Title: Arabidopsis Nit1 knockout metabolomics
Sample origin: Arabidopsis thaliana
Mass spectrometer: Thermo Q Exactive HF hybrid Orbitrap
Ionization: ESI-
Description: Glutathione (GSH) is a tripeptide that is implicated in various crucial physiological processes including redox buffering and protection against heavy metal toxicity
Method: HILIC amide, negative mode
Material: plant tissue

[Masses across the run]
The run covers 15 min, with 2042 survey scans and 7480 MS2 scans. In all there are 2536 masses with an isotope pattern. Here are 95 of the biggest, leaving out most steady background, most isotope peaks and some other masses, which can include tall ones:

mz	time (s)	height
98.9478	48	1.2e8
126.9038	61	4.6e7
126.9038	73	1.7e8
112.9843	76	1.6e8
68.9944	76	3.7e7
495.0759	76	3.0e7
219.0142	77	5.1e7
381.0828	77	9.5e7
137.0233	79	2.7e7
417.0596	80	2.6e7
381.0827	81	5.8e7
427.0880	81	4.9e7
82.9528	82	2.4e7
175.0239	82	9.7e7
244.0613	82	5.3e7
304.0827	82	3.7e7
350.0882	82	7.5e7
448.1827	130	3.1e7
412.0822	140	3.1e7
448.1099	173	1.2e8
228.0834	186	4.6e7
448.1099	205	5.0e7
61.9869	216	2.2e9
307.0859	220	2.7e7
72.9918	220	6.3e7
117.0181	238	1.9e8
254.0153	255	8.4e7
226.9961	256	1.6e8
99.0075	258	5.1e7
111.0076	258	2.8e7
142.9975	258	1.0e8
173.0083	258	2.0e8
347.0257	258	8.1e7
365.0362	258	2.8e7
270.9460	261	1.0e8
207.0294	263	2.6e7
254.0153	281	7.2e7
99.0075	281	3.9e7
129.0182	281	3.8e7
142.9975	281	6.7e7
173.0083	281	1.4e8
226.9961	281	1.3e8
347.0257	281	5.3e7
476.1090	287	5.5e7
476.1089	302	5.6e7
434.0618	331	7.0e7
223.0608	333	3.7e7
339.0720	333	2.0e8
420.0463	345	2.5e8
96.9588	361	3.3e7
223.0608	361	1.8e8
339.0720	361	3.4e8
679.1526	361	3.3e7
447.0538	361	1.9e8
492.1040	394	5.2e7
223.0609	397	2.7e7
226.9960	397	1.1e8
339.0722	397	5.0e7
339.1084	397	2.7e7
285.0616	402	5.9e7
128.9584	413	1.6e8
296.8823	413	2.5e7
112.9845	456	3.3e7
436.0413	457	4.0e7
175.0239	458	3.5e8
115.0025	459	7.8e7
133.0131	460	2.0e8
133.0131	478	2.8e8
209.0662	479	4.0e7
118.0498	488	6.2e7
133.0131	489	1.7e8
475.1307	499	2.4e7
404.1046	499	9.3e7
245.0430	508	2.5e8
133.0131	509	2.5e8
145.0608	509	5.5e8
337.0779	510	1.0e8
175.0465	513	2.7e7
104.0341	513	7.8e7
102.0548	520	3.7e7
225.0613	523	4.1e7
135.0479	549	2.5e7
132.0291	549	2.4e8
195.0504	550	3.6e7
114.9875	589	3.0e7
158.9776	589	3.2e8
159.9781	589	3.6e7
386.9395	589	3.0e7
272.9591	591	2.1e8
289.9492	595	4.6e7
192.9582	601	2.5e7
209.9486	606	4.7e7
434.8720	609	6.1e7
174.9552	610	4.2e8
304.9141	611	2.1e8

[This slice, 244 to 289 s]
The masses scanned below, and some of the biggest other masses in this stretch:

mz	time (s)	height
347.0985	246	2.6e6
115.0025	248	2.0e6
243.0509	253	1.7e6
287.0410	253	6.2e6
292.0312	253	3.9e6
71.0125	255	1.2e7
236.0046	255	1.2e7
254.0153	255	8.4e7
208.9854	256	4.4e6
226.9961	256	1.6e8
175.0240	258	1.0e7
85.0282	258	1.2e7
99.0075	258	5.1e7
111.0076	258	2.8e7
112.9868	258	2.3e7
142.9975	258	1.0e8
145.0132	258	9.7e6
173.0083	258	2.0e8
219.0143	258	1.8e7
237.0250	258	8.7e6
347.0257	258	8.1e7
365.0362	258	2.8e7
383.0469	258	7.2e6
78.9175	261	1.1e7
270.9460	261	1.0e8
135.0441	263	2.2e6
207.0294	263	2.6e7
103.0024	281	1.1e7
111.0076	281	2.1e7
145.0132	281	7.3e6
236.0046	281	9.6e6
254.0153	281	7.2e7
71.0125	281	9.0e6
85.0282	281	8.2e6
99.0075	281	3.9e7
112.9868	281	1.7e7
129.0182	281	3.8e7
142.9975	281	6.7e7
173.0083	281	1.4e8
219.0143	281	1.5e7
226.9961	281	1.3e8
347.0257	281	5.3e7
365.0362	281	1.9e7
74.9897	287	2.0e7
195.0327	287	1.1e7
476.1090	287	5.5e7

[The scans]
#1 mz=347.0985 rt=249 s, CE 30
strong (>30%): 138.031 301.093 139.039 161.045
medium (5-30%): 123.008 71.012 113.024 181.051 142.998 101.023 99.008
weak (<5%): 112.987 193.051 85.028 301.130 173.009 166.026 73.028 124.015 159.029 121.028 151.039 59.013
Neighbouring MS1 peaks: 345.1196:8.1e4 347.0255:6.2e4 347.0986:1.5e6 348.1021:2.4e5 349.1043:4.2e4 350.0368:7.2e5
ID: Composition C14H19O10-; not identified further. Confidence 1.00.
Peaks: 71.012: C3H3O2- | 99.008: C4H3O3- | 101.023: C4H5O3- | 112.987: C4HO4- | 113.024: C5H5O3- | 139.039: C7H7O3- | 142.998: C5H3O5- | 161.045: C6H9O5- loss of C8H10O5

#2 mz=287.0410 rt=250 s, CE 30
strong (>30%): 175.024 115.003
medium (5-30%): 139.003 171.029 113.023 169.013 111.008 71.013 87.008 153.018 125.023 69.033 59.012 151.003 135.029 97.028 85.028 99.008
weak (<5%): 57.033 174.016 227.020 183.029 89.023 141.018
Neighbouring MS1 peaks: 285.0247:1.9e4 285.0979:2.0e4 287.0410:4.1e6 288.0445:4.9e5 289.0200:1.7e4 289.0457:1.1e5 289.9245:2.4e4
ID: Likely formula C11H12O9 ([M-H]-, ion C11H11O9-). Confidence 0.76.
Peaks: 59.012: C2H3O2- | 69.033: C4H5O- | 71.013: C3H3O2- | 85.028: C4H5O2- | 87.008: C3H3O3- | 97.028: C5H5O2- loss of C6H6O7 | 99.008: C4H3O3- loss of C7H8O6 | 111.008: C5H3O3- loss of C6H8O6 | 113.023: C5H5O3- loss of C6H6O6 | 115.003: C4H3O4- loss of C7H8O5 | 125.023: C6H5O3- loss of C5H6O6 | 135.029: C4H7O5- loss of C7H4O4 | 153.018: C7H5O4- loss of C4H6O5 | 169.013: C7H5O5- loss of C4H6O4 | 171.029: C7H7O5- loss of C4H4O4 | 175.024: C6H7O6- loss of C5H4O3

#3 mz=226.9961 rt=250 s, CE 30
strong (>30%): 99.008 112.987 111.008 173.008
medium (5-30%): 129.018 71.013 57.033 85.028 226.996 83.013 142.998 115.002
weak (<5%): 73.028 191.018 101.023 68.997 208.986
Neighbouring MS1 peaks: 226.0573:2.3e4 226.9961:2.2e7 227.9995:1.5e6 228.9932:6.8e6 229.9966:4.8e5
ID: Likely formula C6H9ClO7 ([M-H]-, ion C6H8ClO7-). Confidence 0.81.
Peaks: 57.033: C3H5O- loss of C3H3ClO6 | 71.013: C3H3O2- loss of C3H5ClO5 | 73.028: C3H5O2- loss of C3H3ClO5 | 83.013: C4H3O2- loss of C2H5ClO5 | 85.028: C4H5O2- loss of C2H3ClO5 | 99.008: C4H3O3- loss of C2H5ClO4 | 111.008: C5H3O3- | 112.987: C4HO4- | 115.002: C4H3O4- loss of C2H5ClO3 | 129.018: C5H5O4- loss of CH3ClO3 | 142.998: C5H3O5- | 173.008: C6H5O6- | 191.018: C6H7O7- loss of HCl | 226.996: C6H8ClO7- (precursor)
Structure candidates, most likely first: O=C1OC(C(O)CO)C2(O)OC12O as [M+Cl]- 8% | 5-[(1S)-1,2-dihydroxyethyl]-4-hydroperoxyoxolane-2,3-dione, O=C1OC(C(O)CO)C(OO)C1=O as [M+Cl]- 7% | 5-[(1S)-1,2-dihydroxyethyl]-3,3-dihydroxyoxolane-2,4-dione, O=C1OC(C(O)CO)C(=O)C1(O)O as [M+Cl]- 6% | O=C(O)C(O)C(O)C(Cl)C(O)C(=O)O as [M-H]- (in silico) 4% | none of these 75%

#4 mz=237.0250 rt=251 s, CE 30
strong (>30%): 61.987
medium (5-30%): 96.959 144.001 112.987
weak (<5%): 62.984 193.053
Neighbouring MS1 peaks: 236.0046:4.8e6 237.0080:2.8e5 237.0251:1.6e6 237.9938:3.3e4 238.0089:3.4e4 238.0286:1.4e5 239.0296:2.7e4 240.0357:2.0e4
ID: Likely inorganic or metal-containing ion. Confidence 0.80.

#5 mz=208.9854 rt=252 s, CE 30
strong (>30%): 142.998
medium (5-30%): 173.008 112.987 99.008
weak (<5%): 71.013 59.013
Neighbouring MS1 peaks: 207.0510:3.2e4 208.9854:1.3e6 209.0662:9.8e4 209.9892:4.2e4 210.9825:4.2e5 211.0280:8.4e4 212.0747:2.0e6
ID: Comes out with scan 3, and the two masses fit one molecule, C6H9ClO7, as [M-H]- there and [M-H-H2O]- here. Going by this scan only: [M+Cl]- of C6H6O6; best candidate, uncertain: Dehydroascorbic acid, O=C1OC(C(O)CO)C(=O)C1=O. Confidence 0.53.
Peaks: 99.008: C4H3O3- loss of C2H3ClO3 | 112.987: C4HO4- loss of C2H5ClO2 | 142.998: C5H3O5- loss of CH3ClO | 173.008: C6H5O6- loss of HCl
Structure candidates for C6H6O6 [M+Cl]-, most likely first: Dehydroascorbic acid, O=C1OC(C(O)CO)C(=O)C1=O 53% | none of these 47%

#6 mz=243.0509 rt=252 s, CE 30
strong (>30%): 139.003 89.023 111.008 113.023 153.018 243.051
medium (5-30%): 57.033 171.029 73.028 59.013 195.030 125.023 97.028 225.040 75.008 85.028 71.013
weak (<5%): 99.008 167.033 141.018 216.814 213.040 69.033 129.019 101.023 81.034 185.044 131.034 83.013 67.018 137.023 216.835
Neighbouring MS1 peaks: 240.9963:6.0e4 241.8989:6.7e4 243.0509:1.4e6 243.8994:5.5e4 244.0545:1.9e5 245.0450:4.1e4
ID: Likely formula C10H12O7 ([M-H]-, ion C10H11O7-). Confidence 0.97.
Peaks: 57.033: C3H5O- loss of C7H6O6 | 59.013: C2H3O2- loss of C8H8O5 | 71.013: C3H3O2- loss of C7H8O5 | 73.028: C3H5O2- loss of C7H6O5 | 75.008: C2H3O3- loss of C8H8O4 | 85.028: C4H5O2- loss of C6H6O5 | 89.023: C3H5O3- loss of C7H6O4 | 97.028: C5H5O2- loss of C5H6O5 | 99.008: C4H3O3- loss of C6H8O4 | 111.008: C5H3O3- loss of C5H8O4 | 113.023: C5H5O3- loss of C5H6O4 | 125.023: C6H5O3- loss of C4H6O4 | 141.018: C6H5O4- loss of C4H6O3 | 153.018: C7H5O4- loss of C3H6O3 | 167.033: C8H7O4- loss of C2H4O3 | 171.029: C7H7O5- loss of C3H4O2 | 195.030: C9H7O5- loss of CH4O2 | 225.040: C10H9O6- loss of H2O | 243.051: C10H11O7- (precursor)

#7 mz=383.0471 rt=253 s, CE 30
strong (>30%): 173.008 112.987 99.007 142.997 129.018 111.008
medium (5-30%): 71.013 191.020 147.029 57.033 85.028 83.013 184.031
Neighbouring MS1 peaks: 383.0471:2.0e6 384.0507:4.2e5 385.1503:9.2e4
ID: Tentative composition C12H15O14-. Confidence 0.82.
Peaks: 57.033: C3H5O- | 71.013: C3H3O2- | 83.013: C4H3O2- | 85.028: C4H5O2- | 99.007: C4H3O3- | 111.008: C5H3O3- | 112.987: C4HO4- | 129.018: C5H5O4- | 142.997: C5H3O5- | 147.029: C5H7O5- | 173.008: C6H5O6-
Structure candidates for C6H8O7 [2M-H]-, most likely first: 5-[(1S)-1,2-dihydroxyethyl]-3,4,5-trihydroxyfuran-2-one, O=C1OC(O)(C(O)CO)C(O)=C1O 19% | 5-[(1S)-1,2-dihydroxyethyl]-3,3-dihydroxyoxolane-2,4-dione, O=C1OC(C(O)CO)C(=O)C1(O)O 15% | 1-(hydroxymethyl)ethane-1,1,2-tricarboxylic acid, O=C(O)CC(CO)(C(=O)O)C(=O)O 5% | none of these 61%

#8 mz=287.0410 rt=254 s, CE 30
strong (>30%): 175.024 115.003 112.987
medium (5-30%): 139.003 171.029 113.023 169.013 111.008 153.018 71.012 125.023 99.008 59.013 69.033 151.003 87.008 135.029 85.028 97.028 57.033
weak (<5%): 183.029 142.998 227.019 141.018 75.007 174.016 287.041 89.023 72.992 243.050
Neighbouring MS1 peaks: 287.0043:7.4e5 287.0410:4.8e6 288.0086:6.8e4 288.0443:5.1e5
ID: Tentative composition C11H11O9-. Confidence 0.81.
Peaks: 57.033: C3H5O- | 59.013: C2H3O2- | 69.033: C4H5O- | 71.012: C3H3O2- | 85.028: C4H5O2- | 87.008: C3H3O3- | 97.028: C5H5O2- loss of C6H6O7 | 99.008: C4H3O3- loss of C7H8O6 | 111.008: C5H3O3- loss of C6H8O6 | 112.987: C4HO4- loss of C7H10O5 | 113.023: C5H5O3- loss of C6H6O6 | 115.003: C4H3O4- loss of C7H8O5 | 125.023: C6H5O3- loss of C5H6O6 | 135.029: C4H7O5- loss of C7H4O4 | 153.018: C7H5O4- loss of C4H6O5 | 169.013: C7H5O5- loss of C4H6O4 | 171.029: C7H7O5- loss of C4H4O4 | 175.024: C6H7O6- loss of C5H4O3 | 183.029: C8H7O5- loss of C3H4O4 | 287.041: C11H11O9- (precursor)

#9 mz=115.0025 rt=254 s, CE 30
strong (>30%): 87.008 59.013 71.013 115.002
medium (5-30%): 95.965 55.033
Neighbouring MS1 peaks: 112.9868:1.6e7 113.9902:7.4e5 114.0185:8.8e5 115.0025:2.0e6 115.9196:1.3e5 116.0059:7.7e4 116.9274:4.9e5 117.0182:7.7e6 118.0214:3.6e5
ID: Composition C4H3O4-; not identified further. Confidence 1.00.
Peaks: 59.013: C2H3O2- loss of C2O2 | 71.013: C3H3O2- loss of CO2 | 87.008: C3H3O3- loss of CO | 115.002: C4H3O4- (precursor)

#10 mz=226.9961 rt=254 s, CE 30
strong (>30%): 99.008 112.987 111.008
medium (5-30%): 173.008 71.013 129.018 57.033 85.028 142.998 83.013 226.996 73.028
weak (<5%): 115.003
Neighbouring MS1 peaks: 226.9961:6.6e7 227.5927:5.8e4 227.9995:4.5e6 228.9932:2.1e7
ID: Likely formula C6H9ClO7 ([M-H]-, ion C6H8ClO7-). Confidence 0.81.
Peaks: 57.033: C3H5O- loss of C3H3ClO6 | 71.013: C3H3O2- loss of C3H5ClO5 | 73.028: C3H5O2- loss of C3H3ClO5 | 83.013: C4H3O2- loss of C2H5ClO5 | 85.028: C4H5O2- loss of C2H3ClO5 | 99.008: C4H3O3- loss of C2H5ClO4 | 111.008: C5H3O3- | 112.987: C4HO4- | 115.003: C4H3O4- loss of C2H5ClO3 | 129.018: C5H5O4- loss of CH3ClO3 | 142.998: C5H3O5- | 173.008: C6H5O6- | 226.996: C6H8ClO7- (precursor)
Structure candidates, most likely first: O=C1OC(C(O)CO)C2(O)OC12O as [M+Cl]- 8% | 5-[(1S)-1,2-dihydroxyethyl]-4-hydroperoxyoxolane-2,3-dione, O=C1OC(C(O)CO)C(OO)C1=O as [M+Cl]- 7% | 5-[(1S)-1,2-dihydroxyethyl]-3,3-dihydroxyoxolane-2,4-dione, O=C1OC(C(O)CO)C(=O)C1(O)O as [M+Cl]- 6% | O=C(O)C(O)C(O)C(Cl)C(O)C(=O)O as [M-H]- (in silico) 4% | none of these 75%

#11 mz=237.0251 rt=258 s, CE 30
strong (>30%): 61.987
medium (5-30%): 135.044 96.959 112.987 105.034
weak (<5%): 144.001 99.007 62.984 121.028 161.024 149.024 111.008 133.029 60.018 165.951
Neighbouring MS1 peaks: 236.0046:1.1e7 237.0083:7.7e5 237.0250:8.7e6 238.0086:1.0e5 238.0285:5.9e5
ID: Likely inorganic or metal-containing ion. Confidence 0.80.

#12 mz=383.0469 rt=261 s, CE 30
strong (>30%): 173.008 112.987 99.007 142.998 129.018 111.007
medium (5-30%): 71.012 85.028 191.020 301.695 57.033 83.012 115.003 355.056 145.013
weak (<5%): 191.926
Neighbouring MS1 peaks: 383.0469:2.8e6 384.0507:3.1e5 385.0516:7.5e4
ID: Tentative composition C12H15O14-. Confidence 0.82.
Peaks: 57.033: C3H5O- | 71.012: C3H3O2- | 83.012: C4H3O2- | 85.028: C4H5O2- | 99.007: C4H3O3- | 111.007: C5H3O3- | 112.987: C4HO4- | 115.003: C4H3O4- | 129.018: C5H5O4- | 142.998: C5H3O5- | 145.013: C5H5O5- | 173.008: C6H5O6- | 191.020: C6H7O7- loss of C6H8O7
Structure candidates for C6H8O7 [2M-H]-, most likely first: 5-[(1S)-1,2-dihydroxyethyl]-3,4,5-trihydroxyfuran-2-one, O=C1OC(O)(C(O)CO)C(O)=C1O 19% | 5-[(1S)-1,2-dihydroxyethyl]-3,3-dihydroxyoxolane-2,4-dione, O=C1OC(C(O)CO)C(=O)C1(O)O 15% | 1-(hydroxymethyl)ethane-1,1,2-tricarboxylic acid, O=C(O)CC(CO)(C(=O)O)C(=O)O 5% | none of these 61%

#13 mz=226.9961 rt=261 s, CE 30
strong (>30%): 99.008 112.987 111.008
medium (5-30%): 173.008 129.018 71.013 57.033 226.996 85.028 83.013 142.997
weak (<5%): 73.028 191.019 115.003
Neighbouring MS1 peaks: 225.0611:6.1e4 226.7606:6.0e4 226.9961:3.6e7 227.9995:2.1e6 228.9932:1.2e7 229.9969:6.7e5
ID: Likely formula C6H9ClO7 ([M-H]-, ion C6H8ClO7-). Confidence 0.81.
Peaks: 57.033: C3H5O- loss of C3H3ClO6 | 71.013: C3H3O2- loss of C3H5ClO5 | 73.028: C3H5O2- loss of C3H3ClO5 | 83.013: C4H3O2- loss of C2H5ClO5 | 85.028: C4H5O2- loss of C2H3ClO5 | 99.008: C4H3O3- loss of C2H5ClO4 | 111.008: C5H3O3- | 112.987: C4HO4- | 129.018: C5H5O4- loss of CH3ClO3 | 142.997: C5H3O5- | 173.008: C6H5O6- | 226.996: C6H8ClO7- (precursor)
Structure candidates, most likely first: O=C1OC(C(O)CO)C2(O)OC12O as [M+Cl]- 8% | 5-[(1S)-1,2-dihydroxyethyl]-4-hydroperoxyoxolane-2,3-dione, O=C1OC(C(O)CO)C(OO)C1=O as [M+Cl]- 7% | 5-[(1S)-1,2-dihydroxyethyl]-3,3-dihydroxyoxolane-2,4-dione, O=C1OC(C(O)CO)C(=O)C1(O)O as [M+Cl]- 6% | O=C(O)C(O)C(O)C(Cl)C(O)C(=O)O as [M-H]- (in silico) 4% | none of these 75%

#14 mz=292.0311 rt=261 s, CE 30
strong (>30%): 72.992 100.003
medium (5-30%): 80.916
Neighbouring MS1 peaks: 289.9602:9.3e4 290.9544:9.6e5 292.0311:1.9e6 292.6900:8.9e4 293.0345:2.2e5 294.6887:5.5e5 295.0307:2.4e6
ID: Ranked ion formulas (unconfirmed): C9H10NO10-, score 0.79. The first would be C9H11NO10 as [M-H]-. Assuming C9H10NO10-: fragment formulas: 100.003 C3H2NO3-, 72.992 C2HO3-.

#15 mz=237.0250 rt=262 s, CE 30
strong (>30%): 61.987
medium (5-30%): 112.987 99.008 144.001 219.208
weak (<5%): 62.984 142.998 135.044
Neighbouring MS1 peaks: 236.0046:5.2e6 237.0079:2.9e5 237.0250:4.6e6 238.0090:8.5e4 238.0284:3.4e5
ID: Likely inorganic or metal-containing ion. Confidence 0.80.

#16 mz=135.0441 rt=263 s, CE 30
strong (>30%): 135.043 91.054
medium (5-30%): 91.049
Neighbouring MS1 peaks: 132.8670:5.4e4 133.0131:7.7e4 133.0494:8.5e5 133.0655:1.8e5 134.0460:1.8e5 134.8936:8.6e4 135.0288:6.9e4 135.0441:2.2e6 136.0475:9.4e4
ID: Composition C8H7O2-; not identified further. Possibly formed in the source. Confidence 0.96.
Peaks: 91.054: C7H7- loss of CO2 | 135.043: C8H7O2- (precursor)

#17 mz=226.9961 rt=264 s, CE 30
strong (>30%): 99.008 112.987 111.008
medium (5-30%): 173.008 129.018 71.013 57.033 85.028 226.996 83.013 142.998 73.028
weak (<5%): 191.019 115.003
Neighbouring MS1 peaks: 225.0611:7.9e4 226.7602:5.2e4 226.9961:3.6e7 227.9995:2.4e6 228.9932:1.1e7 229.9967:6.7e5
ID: Likely formula C6H9ClO7 ([M-H]-, ion C6H8ClO7-). Confidence 0.81.
Peaks: 57.033: C3H5O- loss of C3H3ClO6 | 71.013: C3H3O2- loss of C3H5ClO5 | 73.028: C3H5O2- loss of C3H3ClO5 | 83.013: C4H3O2- loss of C2H5ClO5 | 85.028: C4H5O2- loss of C2H3ClO5 | 99.008: C4H3O3- loss of C2H5ClO4 | 111.008: C5H3O3- | 112.987: C4HO4- | 129.018: C5H5O4- loss of CH3ClO3 | 142.998: C5H3O5- | 173.008: C6H5O6- | 226.996: C6H8ClO7- (precursor)
Structure candidates, most likely first: O=C1OC(C(O)CO)C2(O)OC12O as [M+Cl]- 8% | 5-[(1S)-1,2-dihydroxyethyl]-4-hydroperoxyoxolane-2,3-dione, O=C1OC(C(O)CO)C(OO)C1=O as [M+Cl]- 7% | 5-[(1S)-1,2-dihydroxyethyl]-3,3-dihydroxyoxolane-2,4-dione, O=C1OC(C(O)CO)C(=O)C1(O)O as [M+Cl]- 6% | O=C(O)C(O)C(O)C(Cl)C(O)C(=O)O as [M-H]- (in silico) 4% | none of these 75%

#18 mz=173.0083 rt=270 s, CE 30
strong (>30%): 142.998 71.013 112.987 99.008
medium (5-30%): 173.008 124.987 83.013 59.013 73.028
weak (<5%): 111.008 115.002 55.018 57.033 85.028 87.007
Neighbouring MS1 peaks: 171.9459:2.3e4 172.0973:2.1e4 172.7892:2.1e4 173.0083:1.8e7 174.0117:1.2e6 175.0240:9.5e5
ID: This mass peaks at the same time as that of scan 5, and together they fit one molecule, C6H6O6, as [M+Cl]- there and [M-H]- here. Dehydroascorbic acid, C6H6O6, [M-H]-, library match (level 2). SMILES O=C1OC(C(O)CO)C(=O)C1=O.
Peaks: 55.018: C3H3O- loss of C3H2O5 | 57.033: C3H5O- loss of C3O5 | 59.013: C2H3O2- acetate or sugar cross-ring ion | 71.013: C3H3O2- loss of C3H2O4 | 73.028: C3H5O2- loss of C3O4 | 83.013: C4H3O2- loss of C2H2O4 | 85.028: C4H5O2- loss of C2O4 | 87.007: C3H3O3- loss of C3H2O3 | 99.008: C4H3O3- loss of C2H2O3 | 111.008: C5H3O3- loss of CH2O3 | 112.987: C4HO4- (*C1OC(=O)C(=O)C1=O) | 115.002: C4H3O4- loss of C2H2O2 | 142.998: C5H3O5- loss of CH2O | 173.008: C6H5O6- (precursor)

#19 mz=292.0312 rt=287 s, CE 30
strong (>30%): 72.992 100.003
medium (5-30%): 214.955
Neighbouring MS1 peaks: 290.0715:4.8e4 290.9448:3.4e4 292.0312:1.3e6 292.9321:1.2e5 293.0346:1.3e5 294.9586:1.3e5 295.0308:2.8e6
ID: Ion C9H10NO10-; neutral C9H11NO10, RDBE 5; structure open.
Peaks: 72.992: C2HO3- | 100.003: C3H2NO3- loss of C6H8O7

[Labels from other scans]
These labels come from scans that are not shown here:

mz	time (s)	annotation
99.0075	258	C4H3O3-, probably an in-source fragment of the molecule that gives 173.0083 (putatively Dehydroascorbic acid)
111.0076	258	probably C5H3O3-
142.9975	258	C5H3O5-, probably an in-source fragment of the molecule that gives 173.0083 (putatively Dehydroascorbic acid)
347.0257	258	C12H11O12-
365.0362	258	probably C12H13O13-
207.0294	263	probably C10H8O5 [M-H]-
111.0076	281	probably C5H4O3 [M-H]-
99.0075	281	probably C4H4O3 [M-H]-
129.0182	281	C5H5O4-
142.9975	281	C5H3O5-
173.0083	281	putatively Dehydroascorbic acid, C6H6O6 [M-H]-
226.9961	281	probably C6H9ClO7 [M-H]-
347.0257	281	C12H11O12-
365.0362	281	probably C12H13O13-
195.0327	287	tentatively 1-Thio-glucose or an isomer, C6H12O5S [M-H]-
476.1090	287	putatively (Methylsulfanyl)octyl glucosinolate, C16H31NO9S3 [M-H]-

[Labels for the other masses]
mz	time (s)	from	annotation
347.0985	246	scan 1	C14H19O10-
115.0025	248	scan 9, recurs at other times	C4H3O4- (perhaps background, or a peak's tail)
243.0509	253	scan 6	probably C10H12O7 [M-H]-
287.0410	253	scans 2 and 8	probably C11H12O9 [M-H]-
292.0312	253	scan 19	C9H10NO10-
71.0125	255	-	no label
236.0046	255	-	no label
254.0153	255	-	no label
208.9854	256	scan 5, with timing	probably [M+Cl]- of the molecule that gives 173.0083 (putatively Dehydroascorbic acid)
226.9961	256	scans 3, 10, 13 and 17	probably C6H9ClO7 [M-H]-
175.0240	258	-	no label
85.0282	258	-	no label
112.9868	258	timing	probably an in-source fragment of the molecule that gives 173.0083 (putatively Dehydroascorbic acid)
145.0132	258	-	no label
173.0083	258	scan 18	putatively Dehydroascorbic acid, C6H6O6 [M-H]-
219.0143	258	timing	probably [M+HCOO]- of the molecule that gives 173.0083 (putatively Dehydroascorbic acid)
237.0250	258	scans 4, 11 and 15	probably an inorganic or metal-containing ion
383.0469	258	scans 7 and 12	tentatively C12H15O14-
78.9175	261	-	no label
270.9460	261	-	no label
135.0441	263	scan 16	probably C8H7O2-
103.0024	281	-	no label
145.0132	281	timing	probably [M+HCOO]- of the molecule that gives 99.0075 (C4H4O3)
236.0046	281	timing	probably [M+NO3]- of the molecule that gives 173.0083 (putatively Dehydroascorbic acid)
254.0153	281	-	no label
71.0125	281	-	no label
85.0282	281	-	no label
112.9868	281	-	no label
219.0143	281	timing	probably [M+HCOO]- of the molecule that gives 173.0083 (putatively Dehydroascorbic acid)
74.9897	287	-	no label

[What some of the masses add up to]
- At 258 s, 6 masses probably come from one molecule, putatively Dehydroascorbic acid (C6H6O6): 173.0083 [M-H]-, 219.0143 [M+HCOO]-, 208.9854 [M+Cl]-, 99.0075 fragment, 112.9868 fragment and 142.9975 fragment.
- At 281 s, 3 masses probably come from one molecule, putatively Dehydroascorbic acid (C6H6O6): 173.0083 [M-H]-, 219.0143 [M+HCOO]- and 236.0046 [M+NO3]-.
- At 281 s, 2 masses probably come from one molecule, C4H4O3: 99.0075 [M-H]- and 145.0132 [M+HCOO]-.